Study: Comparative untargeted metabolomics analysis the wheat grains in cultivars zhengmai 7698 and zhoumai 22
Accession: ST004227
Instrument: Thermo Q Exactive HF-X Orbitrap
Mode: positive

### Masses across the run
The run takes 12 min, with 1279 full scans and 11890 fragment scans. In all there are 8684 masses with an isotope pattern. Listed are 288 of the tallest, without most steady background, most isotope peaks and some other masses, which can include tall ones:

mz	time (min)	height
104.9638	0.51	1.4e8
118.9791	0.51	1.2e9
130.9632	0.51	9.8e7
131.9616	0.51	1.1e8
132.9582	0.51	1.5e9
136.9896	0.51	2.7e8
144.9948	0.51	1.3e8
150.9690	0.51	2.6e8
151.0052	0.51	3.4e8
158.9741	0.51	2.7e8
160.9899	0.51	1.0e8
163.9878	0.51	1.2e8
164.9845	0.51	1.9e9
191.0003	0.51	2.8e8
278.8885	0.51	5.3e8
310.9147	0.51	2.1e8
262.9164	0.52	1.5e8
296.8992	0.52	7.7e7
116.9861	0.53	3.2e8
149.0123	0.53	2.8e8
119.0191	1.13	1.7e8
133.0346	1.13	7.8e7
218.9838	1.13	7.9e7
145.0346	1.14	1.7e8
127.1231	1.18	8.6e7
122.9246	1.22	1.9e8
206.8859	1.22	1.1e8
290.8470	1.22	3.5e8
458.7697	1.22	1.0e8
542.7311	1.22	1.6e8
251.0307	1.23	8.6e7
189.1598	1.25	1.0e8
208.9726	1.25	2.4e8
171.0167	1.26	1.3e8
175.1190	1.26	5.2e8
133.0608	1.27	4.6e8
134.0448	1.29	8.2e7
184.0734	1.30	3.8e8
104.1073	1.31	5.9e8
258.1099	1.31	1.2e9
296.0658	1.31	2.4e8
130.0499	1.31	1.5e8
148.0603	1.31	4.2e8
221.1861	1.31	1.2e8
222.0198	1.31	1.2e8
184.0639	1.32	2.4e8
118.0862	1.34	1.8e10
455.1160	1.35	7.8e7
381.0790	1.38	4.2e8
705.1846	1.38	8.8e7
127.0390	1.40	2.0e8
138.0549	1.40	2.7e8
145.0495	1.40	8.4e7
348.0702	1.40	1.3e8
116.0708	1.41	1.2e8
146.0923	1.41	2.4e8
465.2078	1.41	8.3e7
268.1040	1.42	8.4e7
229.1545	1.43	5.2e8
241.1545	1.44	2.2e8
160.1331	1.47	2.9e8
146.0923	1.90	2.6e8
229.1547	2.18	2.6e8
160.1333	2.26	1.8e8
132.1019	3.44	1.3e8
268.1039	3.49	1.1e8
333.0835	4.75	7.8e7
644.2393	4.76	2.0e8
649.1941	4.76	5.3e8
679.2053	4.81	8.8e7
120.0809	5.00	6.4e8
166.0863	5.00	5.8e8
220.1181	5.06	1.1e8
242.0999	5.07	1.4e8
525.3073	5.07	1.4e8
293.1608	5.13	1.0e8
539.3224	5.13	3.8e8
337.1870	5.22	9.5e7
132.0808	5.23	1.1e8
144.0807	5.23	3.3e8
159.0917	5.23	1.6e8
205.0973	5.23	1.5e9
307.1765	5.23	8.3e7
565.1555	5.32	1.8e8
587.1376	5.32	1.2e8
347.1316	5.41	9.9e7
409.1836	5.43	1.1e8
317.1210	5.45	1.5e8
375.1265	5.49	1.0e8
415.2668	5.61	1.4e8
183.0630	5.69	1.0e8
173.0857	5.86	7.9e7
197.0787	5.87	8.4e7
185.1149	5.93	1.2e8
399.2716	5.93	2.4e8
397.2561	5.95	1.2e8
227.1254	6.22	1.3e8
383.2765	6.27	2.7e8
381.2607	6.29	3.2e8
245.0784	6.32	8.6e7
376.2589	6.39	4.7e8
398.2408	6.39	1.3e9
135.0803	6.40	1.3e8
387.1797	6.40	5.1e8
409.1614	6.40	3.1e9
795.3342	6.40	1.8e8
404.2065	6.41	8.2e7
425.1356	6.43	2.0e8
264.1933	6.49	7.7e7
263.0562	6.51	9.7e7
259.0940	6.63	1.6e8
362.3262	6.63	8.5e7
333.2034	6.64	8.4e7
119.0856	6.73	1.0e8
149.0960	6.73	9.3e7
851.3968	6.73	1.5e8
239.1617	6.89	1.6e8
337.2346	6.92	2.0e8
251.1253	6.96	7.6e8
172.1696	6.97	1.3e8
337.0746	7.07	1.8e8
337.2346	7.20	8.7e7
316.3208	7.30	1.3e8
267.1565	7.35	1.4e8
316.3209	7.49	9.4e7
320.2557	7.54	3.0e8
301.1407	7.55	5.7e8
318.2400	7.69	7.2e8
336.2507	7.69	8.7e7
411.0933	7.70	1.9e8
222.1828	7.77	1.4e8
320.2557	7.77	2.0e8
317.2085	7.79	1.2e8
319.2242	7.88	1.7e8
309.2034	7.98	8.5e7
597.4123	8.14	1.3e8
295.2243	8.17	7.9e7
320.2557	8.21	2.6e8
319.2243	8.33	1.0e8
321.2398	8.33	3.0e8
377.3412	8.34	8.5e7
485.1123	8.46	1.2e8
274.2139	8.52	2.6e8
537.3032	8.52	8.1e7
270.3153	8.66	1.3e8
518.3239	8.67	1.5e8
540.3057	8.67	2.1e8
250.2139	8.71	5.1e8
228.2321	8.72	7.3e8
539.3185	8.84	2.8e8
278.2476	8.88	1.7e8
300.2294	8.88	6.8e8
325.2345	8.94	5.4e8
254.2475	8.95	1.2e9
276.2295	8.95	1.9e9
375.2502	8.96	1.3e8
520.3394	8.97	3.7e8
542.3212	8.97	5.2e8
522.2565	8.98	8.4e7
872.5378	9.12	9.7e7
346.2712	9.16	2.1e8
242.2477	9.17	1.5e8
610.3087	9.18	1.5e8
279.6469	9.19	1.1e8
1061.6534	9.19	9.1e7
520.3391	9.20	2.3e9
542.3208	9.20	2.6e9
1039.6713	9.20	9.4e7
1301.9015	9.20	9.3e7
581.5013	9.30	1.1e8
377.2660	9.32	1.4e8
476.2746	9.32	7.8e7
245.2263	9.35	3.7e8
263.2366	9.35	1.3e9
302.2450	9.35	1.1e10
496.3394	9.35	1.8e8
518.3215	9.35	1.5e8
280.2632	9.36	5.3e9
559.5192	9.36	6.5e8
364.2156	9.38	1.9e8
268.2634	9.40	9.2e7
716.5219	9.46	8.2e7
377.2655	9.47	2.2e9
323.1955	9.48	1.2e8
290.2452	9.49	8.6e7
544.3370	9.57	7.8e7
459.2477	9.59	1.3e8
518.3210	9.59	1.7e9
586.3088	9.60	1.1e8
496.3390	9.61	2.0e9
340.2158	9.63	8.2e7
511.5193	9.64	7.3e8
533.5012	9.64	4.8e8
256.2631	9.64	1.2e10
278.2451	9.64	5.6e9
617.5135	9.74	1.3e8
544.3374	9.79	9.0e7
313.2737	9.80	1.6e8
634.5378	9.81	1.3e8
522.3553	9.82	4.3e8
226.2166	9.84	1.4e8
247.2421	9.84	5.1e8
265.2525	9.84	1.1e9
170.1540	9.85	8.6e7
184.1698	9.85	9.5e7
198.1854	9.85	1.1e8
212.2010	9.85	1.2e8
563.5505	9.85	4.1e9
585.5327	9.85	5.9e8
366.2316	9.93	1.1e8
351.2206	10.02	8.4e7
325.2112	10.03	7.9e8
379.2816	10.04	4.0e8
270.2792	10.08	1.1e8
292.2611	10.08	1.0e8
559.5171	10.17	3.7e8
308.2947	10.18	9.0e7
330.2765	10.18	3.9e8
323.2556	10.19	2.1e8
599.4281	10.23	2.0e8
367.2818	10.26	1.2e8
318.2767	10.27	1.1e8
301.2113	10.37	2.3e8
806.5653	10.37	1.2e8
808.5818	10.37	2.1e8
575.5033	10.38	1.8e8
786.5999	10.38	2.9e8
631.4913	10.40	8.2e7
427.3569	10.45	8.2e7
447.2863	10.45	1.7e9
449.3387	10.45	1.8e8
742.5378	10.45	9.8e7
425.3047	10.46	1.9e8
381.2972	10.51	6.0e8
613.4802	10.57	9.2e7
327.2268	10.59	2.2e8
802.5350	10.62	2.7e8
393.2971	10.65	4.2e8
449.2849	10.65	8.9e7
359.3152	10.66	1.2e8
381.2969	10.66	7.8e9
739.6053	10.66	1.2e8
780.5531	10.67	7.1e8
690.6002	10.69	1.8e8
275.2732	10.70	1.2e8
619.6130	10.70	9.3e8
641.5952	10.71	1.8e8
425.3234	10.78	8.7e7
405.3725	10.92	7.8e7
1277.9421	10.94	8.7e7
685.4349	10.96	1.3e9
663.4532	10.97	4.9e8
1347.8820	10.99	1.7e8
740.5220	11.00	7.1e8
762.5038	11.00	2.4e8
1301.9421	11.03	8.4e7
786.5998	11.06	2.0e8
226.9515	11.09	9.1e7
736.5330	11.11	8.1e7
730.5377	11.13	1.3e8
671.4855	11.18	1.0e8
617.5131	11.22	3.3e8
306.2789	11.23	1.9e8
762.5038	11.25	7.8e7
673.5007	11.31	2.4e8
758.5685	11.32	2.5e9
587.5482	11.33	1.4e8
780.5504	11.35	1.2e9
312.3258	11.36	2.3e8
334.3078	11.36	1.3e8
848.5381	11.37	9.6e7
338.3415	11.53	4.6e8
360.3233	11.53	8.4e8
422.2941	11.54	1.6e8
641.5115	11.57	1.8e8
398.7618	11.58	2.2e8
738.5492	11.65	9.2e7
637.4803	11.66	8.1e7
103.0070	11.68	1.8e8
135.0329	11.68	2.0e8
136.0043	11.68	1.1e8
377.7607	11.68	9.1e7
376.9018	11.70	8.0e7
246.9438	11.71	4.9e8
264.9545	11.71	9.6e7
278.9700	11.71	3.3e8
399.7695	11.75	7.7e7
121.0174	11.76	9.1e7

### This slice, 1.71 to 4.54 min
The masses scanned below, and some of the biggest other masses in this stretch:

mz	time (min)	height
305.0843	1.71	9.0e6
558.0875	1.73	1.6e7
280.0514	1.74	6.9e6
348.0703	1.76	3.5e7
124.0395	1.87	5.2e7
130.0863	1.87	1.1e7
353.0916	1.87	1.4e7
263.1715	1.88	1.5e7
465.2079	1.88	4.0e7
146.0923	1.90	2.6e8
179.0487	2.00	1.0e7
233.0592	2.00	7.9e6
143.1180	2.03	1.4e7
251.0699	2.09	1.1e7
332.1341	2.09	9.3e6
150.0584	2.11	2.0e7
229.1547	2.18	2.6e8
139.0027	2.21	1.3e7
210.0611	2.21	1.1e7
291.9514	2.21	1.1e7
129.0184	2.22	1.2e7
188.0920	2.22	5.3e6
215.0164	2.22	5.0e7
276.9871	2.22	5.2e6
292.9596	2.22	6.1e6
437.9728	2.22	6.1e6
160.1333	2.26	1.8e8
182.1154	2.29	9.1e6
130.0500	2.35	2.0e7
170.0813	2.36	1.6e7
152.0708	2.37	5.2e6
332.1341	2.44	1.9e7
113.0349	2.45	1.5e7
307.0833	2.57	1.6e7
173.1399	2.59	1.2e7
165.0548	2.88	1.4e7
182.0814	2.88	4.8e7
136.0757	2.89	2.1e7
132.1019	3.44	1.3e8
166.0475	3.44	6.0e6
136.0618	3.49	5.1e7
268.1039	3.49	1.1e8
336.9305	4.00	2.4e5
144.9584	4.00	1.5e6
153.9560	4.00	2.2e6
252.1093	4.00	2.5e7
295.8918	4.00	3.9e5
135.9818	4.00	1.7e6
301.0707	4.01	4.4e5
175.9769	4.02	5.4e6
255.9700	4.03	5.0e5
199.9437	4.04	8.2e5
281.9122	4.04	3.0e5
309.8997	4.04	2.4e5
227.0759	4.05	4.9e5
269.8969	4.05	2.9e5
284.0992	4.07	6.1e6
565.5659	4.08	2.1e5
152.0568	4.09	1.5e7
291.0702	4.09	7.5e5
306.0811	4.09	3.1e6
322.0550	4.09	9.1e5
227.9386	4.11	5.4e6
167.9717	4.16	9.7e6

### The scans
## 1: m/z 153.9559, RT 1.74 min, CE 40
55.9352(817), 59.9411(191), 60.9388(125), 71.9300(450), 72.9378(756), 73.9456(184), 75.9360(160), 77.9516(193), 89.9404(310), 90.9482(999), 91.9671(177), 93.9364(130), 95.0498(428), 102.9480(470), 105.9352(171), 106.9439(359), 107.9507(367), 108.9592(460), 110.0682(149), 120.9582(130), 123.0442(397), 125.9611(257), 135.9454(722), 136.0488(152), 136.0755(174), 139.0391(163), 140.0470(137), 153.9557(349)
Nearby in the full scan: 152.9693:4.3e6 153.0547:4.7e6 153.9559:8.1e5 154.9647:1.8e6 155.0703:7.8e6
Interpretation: Likely inorganic or metal-containing ion. (p = 0.65) The spectrum may be mixed.

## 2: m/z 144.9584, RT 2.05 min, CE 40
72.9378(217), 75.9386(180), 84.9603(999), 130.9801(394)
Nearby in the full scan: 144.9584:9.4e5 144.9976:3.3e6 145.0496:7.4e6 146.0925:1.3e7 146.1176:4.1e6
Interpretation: Likely inorganic or metal-containing ion. (p = 0.80) The spectrum may be mixed.

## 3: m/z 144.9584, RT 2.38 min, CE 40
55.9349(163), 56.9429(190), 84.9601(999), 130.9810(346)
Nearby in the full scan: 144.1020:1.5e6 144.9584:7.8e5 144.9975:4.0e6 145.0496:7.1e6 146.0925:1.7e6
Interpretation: Likely inorganic or metal-containing ion. (p = 0.80) The spectrum may be mixed.

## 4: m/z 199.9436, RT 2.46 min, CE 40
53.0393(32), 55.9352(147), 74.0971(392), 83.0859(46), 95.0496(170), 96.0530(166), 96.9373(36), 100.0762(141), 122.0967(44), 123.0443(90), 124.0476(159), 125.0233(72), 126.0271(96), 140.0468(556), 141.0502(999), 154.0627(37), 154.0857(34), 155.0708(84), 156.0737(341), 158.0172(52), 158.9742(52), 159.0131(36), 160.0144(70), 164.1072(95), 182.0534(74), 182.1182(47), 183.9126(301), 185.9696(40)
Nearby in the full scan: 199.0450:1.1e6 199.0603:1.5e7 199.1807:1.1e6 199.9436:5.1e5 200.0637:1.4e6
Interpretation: Unknown. The spectrum may be mixed.

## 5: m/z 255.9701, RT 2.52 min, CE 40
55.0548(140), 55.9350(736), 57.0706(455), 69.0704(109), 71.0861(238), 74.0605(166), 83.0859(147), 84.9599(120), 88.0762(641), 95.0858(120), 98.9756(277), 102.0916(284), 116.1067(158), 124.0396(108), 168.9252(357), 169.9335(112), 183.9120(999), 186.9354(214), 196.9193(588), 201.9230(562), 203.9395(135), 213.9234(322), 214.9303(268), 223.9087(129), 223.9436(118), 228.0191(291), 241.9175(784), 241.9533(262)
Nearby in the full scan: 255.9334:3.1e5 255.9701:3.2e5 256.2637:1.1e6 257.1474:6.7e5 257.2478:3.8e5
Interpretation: Likely inorganic or metal-containing ion. (p = 0.80) The spectrum may be mixed.

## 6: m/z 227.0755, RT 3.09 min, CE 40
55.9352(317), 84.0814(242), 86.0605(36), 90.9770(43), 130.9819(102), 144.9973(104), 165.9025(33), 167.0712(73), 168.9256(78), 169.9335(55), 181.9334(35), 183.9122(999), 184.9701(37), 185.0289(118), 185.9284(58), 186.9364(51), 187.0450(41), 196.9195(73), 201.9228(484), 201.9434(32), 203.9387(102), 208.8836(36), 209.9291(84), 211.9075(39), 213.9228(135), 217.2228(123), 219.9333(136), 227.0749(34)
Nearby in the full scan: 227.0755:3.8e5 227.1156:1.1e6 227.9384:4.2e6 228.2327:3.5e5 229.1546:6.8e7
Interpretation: Small ions: 167.0712 C9H11O3+. The spectrum may be mixed.

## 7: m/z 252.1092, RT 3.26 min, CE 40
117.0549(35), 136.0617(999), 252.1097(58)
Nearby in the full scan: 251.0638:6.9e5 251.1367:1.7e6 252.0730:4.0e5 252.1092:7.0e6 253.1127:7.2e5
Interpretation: Tentatively Deoxyadenosine, Nc1ncnc2c1ncn2C1CC(O)C(CO)O1 (C10H13N5O3, [M+H]+). (p = 0.56).
Peak formulas, by exact mass:
- 252.1097: precursor
- 136.0617: C5H6N5+
Chance of each structure for C10H13N5O3 [M+H]+:
- Deoxyadenosine, Nc1ncnc2c1ncn2C1CC(O)C(CO)O1 56%
- 5'-deoxyadenosine, CC1OC(n2cnc3c(N)ncnc32)C(O)C1O 5%
- none of these 39%

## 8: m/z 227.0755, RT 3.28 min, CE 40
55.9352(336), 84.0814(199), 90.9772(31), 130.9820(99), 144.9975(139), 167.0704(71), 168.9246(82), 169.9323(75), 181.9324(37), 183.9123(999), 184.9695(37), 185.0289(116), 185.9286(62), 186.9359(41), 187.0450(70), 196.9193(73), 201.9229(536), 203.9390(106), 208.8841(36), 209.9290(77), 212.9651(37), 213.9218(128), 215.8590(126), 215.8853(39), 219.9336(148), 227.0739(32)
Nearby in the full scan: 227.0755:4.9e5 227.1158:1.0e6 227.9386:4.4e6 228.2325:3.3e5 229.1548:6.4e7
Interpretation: No annotation. The spectrum may be mixed.

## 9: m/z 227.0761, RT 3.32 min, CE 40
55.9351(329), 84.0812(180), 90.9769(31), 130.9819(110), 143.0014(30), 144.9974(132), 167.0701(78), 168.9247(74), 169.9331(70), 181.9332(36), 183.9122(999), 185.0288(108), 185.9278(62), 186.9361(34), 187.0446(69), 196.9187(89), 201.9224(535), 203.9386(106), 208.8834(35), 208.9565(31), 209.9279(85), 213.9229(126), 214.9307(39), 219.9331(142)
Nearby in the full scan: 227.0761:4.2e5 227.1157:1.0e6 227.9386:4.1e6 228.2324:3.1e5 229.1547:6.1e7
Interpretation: Unknown. The spectrum may be mixed.

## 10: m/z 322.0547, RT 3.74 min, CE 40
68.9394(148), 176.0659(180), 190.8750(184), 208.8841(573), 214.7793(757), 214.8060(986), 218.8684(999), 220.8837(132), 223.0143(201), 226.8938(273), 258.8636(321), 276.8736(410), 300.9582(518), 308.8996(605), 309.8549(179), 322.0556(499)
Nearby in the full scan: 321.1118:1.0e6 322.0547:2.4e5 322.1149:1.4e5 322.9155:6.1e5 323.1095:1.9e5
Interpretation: Composition C10H13KN5O5+; not identified further. This ion alone may not settle the call. Some main peaks are unassigned, so the spectrum may be mixed.

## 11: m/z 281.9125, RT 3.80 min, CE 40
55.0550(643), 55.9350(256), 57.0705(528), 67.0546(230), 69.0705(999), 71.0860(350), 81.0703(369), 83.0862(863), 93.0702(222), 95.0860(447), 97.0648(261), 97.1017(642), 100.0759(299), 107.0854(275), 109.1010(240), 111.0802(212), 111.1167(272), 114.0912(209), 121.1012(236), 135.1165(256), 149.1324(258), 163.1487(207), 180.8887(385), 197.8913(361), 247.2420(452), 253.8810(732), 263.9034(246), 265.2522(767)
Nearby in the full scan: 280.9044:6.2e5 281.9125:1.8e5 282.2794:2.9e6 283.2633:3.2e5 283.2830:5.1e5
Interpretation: Precursor loses C2H4 to 253.8810. Small ions: 81.0703 C6H9+, 71.0860 C5H11+, 69.0705 C5H9+, 67.0546 C5H7+, 57.0705 C4H9+, 55.0550 C4H7+. The spectrum may be mixed.

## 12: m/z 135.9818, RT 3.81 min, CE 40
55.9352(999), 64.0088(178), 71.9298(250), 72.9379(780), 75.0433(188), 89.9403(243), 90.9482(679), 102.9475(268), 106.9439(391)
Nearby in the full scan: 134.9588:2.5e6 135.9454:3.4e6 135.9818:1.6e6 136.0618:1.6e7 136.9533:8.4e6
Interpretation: Likely inorganic or metal-containing ion. (p = 0.80) The spectrum may be mixed.

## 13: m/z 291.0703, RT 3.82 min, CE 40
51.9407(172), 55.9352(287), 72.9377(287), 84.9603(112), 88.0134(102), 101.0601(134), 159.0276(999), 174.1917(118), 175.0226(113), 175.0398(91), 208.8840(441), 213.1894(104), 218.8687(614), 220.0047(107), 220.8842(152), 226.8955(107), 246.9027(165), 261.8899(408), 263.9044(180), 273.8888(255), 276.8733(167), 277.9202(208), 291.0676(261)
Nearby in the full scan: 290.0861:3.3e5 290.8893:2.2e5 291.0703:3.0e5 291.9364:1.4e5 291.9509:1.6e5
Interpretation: [M+Na]+ of C10H12N4O5, probably Inosine, O=c1nc[nH]c2c1ncn2C1OC(CO)C(O)C1O. Some main peaks are unassigned, so the spectrum may be mixed. The spectrum may be mixed.

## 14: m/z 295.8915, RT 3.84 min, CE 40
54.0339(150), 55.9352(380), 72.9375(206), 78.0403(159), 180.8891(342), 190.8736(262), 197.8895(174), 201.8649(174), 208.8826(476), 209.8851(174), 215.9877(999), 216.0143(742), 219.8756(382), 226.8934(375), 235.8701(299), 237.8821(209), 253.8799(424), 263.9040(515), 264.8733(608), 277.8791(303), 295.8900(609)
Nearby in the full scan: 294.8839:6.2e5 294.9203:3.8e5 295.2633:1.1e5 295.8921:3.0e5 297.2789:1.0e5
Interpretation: Likely inorganic or metal-containing ion. (p = 0.80) The spectrum may be mixed.

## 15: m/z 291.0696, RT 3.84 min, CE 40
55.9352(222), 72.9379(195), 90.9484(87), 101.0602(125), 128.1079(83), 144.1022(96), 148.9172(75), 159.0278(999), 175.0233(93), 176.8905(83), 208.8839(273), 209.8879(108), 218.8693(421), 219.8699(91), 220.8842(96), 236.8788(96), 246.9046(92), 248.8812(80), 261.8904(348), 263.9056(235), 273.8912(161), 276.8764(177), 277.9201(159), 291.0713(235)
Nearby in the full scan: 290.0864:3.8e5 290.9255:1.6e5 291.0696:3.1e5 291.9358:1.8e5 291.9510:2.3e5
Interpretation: [M+Na]+ of C10H12N4O5, probably Inosine, O=c1nc[nH]c2c1ncn2C1OC(CO)C(O)C1O. Some main peaks are unassigned, so the spectrum may be mixed. The spectrum may be mixed.

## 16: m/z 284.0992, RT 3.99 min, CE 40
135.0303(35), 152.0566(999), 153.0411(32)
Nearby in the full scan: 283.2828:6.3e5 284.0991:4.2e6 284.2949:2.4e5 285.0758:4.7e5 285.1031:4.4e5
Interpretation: This mass peaks at the same time as that of scan 10, and together they fit one molecule, C10H13N5O5, as [M+K]+ there and [M+H]+ here. The ion is then C10H14N5O5+.
Peak formulas, by exact mass:
- 152.0566: C5H6N5O+
Chance of each structure for C10H13N5O5 [M+H]+:
- Guanosine, Nc1nc2c(ncn2C2OC(CO)C(O)C2O)c(=O)[nH]1 38%
- none of these 62%

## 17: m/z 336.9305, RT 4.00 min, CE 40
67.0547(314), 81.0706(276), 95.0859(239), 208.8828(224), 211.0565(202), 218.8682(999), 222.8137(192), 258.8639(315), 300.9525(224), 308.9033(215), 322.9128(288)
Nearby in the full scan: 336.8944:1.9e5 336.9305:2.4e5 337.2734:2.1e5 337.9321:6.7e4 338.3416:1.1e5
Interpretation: Likely inorganic or metal-containing ion. (p = 0.80) The spectrum may be mixed.

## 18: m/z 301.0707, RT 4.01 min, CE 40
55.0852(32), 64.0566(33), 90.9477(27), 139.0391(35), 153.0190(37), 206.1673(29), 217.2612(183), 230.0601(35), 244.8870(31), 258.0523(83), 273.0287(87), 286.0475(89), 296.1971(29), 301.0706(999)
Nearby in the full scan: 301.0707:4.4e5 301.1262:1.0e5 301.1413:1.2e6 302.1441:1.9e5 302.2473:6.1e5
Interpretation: Composition C16H13O6+; not identified further. The spectrum may be mixed.

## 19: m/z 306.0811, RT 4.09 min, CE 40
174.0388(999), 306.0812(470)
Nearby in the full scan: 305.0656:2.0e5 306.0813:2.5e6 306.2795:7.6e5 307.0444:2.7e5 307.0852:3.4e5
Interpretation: Comes out with scan 16, and together they fit one molecule, C10H13N5O5, as [M+H]+ there and [M+Na]+ here. [M+Na]+ of C10H13N5O5; probably Guanosine, Nc1nc2c(ncn2C2OC(CO)C(O)C2O)c(=O)[nH]1 or a near isomer. (p = 0.75). Likely class: Purine nucleosides.
Peak formulas, by exact mass:
- 306.0812: precursor
- 174.0388: C5H5N5NaO+
Chance of each structure for C10H13N5O5 [M+Na]+:
- Guanosine, Nc1nc2c(ncn2C2OC(CO)C(O)C2O)c(=O)[nH]1 38%
- none of these 62%

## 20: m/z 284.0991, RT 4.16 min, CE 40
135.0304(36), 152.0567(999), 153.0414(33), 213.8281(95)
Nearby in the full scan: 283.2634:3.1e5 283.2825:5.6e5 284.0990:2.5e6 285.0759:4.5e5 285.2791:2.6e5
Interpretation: Elutes with scan 19, and together they fit one molecule, C10H13N5O5, as [M+Na]+ there and [M+H]+ here. That would make the ion C10H14N5O5+.
Peak formulas, by exact mass:
- 152.0567: C5H6N5O+
Chance of each structure for C10H13N5O5 [M+H]+:
- Guanosine, Nc1nc2c(ncn2C2OC(CO)C(O)C2O)c(=O)[nH]1 37%
- none of these 63%

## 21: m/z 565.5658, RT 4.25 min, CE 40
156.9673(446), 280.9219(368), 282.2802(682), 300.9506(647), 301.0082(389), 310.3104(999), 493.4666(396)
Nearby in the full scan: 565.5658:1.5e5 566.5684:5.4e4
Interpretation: Composition C36H73N2O2+; not identified further. This scan alone may not settle the call. Some main peaks are unassigned, so the spectrum may be mixed.

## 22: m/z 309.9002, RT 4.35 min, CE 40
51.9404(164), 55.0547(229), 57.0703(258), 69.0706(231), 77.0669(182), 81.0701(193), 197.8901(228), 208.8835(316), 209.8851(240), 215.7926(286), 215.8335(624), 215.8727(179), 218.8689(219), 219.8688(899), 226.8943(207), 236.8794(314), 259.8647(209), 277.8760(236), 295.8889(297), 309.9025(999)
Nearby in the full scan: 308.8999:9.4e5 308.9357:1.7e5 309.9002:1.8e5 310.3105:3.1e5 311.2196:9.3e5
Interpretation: Likely inorganic or metal-containing ion. (p = 0.80) The spectrum may be mixed.

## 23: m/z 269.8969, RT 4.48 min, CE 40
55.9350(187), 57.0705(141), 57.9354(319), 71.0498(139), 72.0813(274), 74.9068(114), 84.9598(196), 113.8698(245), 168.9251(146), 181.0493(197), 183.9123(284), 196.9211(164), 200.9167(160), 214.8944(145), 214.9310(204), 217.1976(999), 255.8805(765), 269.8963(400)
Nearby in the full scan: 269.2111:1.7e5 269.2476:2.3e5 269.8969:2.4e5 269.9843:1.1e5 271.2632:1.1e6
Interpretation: Likely inorganic or metal-containing ion. (p = 0.65) The spectrum may be mixed.

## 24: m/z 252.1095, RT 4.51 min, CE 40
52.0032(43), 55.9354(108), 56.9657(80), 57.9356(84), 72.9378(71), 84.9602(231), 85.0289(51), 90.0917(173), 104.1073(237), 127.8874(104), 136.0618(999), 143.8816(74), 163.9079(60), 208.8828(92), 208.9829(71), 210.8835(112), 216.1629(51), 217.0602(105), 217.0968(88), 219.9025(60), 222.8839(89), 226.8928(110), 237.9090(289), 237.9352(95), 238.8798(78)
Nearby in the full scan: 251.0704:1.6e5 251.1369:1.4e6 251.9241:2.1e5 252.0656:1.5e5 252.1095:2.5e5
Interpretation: Composition C10H14N5O3+; not identified further. This scan alone may not settle the call. The spectrum may be mixed.

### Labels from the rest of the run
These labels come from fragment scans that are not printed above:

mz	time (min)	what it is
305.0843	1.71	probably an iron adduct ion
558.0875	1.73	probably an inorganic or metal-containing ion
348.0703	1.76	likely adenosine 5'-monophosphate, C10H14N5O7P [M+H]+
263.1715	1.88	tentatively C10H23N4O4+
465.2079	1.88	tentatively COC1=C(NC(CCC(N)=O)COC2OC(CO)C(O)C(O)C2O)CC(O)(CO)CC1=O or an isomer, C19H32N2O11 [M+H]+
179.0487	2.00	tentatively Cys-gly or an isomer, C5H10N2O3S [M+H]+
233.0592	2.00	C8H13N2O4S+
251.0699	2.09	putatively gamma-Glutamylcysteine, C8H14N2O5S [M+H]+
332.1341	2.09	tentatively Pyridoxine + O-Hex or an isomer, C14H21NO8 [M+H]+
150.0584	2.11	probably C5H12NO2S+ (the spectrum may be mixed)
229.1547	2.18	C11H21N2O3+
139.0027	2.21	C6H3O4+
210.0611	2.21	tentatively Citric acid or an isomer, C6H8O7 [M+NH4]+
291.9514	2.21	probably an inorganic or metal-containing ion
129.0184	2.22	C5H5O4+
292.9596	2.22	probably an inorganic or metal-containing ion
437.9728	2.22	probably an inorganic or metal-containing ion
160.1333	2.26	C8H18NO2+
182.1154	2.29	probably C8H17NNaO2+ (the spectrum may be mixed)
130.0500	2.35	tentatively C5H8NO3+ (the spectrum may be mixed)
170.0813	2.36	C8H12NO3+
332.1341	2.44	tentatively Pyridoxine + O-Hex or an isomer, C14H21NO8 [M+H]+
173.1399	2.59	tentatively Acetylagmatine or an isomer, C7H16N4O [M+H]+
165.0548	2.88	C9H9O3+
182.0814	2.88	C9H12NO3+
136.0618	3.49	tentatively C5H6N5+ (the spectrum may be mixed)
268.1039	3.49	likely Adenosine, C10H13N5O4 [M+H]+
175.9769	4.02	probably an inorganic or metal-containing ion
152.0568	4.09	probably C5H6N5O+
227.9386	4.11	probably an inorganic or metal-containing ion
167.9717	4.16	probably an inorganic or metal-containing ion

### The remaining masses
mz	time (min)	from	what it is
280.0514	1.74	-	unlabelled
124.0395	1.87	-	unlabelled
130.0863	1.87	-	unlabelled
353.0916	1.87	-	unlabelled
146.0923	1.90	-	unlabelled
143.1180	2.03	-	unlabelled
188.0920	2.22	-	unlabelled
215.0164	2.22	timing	probably [M+Na]+ of the molecule that gives 210.0611 (tentatively Citric acid or an isomer)
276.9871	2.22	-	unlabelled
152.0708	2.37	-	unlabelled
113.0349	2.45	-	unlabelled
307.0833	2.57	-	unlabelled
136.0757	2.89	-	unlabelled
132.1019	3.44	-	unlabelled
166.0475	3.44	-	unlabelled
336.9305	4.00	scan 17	probably an inorganic or metal-containing ion
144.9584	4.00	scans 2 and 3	probably an inorganic or metal-containing ion
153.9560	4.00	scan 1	probably an inorganic or metal-containing ion
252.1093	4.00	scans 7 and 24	tentatively Deoxyadenosine, C10H13N5O3 [M+H]+
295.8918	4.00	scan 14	probably an inorganic or metal-containing ion
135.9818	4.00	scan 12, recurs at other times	probably an inorganic or metal-containing ion (perhaps background, or a peak's tail)
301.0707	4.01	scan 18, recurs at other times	probably C16H13O6+ (the spectrum may be mixed) (perhaps background, or a peak's tail)
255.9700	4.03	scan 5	probably an inorganic or metal-containing ion
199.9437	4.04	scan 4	unlabelled
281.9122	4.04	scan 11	unlabelled
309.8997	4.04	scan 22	probably an inorganic or metal-containing ion
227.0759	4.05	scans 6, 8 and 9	unlabelled
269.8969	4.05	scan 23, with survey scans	probably an isotope peak of 267.8966
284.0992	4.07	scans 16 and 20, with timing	probably [M+H]+ of the molecule that gives 306.0811 (likely Guanosine or an isomer)
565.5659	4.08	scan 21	probably C36H73N2O2+ (the spectrum may be mixed)
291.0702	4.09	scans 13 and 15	likely Inosine, C10H12N4O5 [M+Na]+ (the spectrum may be mixed)
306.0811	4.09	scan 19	likely Guanosine or an isomer, C10H13N5O5 [M+Na]+
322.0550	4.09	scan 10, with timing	probably [M+K]+ of the molecule that gives 306.0811 (likely Guanosine or an isomer)

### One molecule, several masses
- At 2.21 min, 2 masses probably come from one molecule, tentatively Citric acid or an isomer (C6H8O7): 210.0611 [M+NH4]+ and 215.0164 [M+Na]+.
- At 4.09 min, 3 masses probably come from one molecule, likely Guanosine or an isomer (C10H13N5O5): 306.0811 [M+Na]+, 284.0992 [M+H]+ and 322.0550 [M+K]+.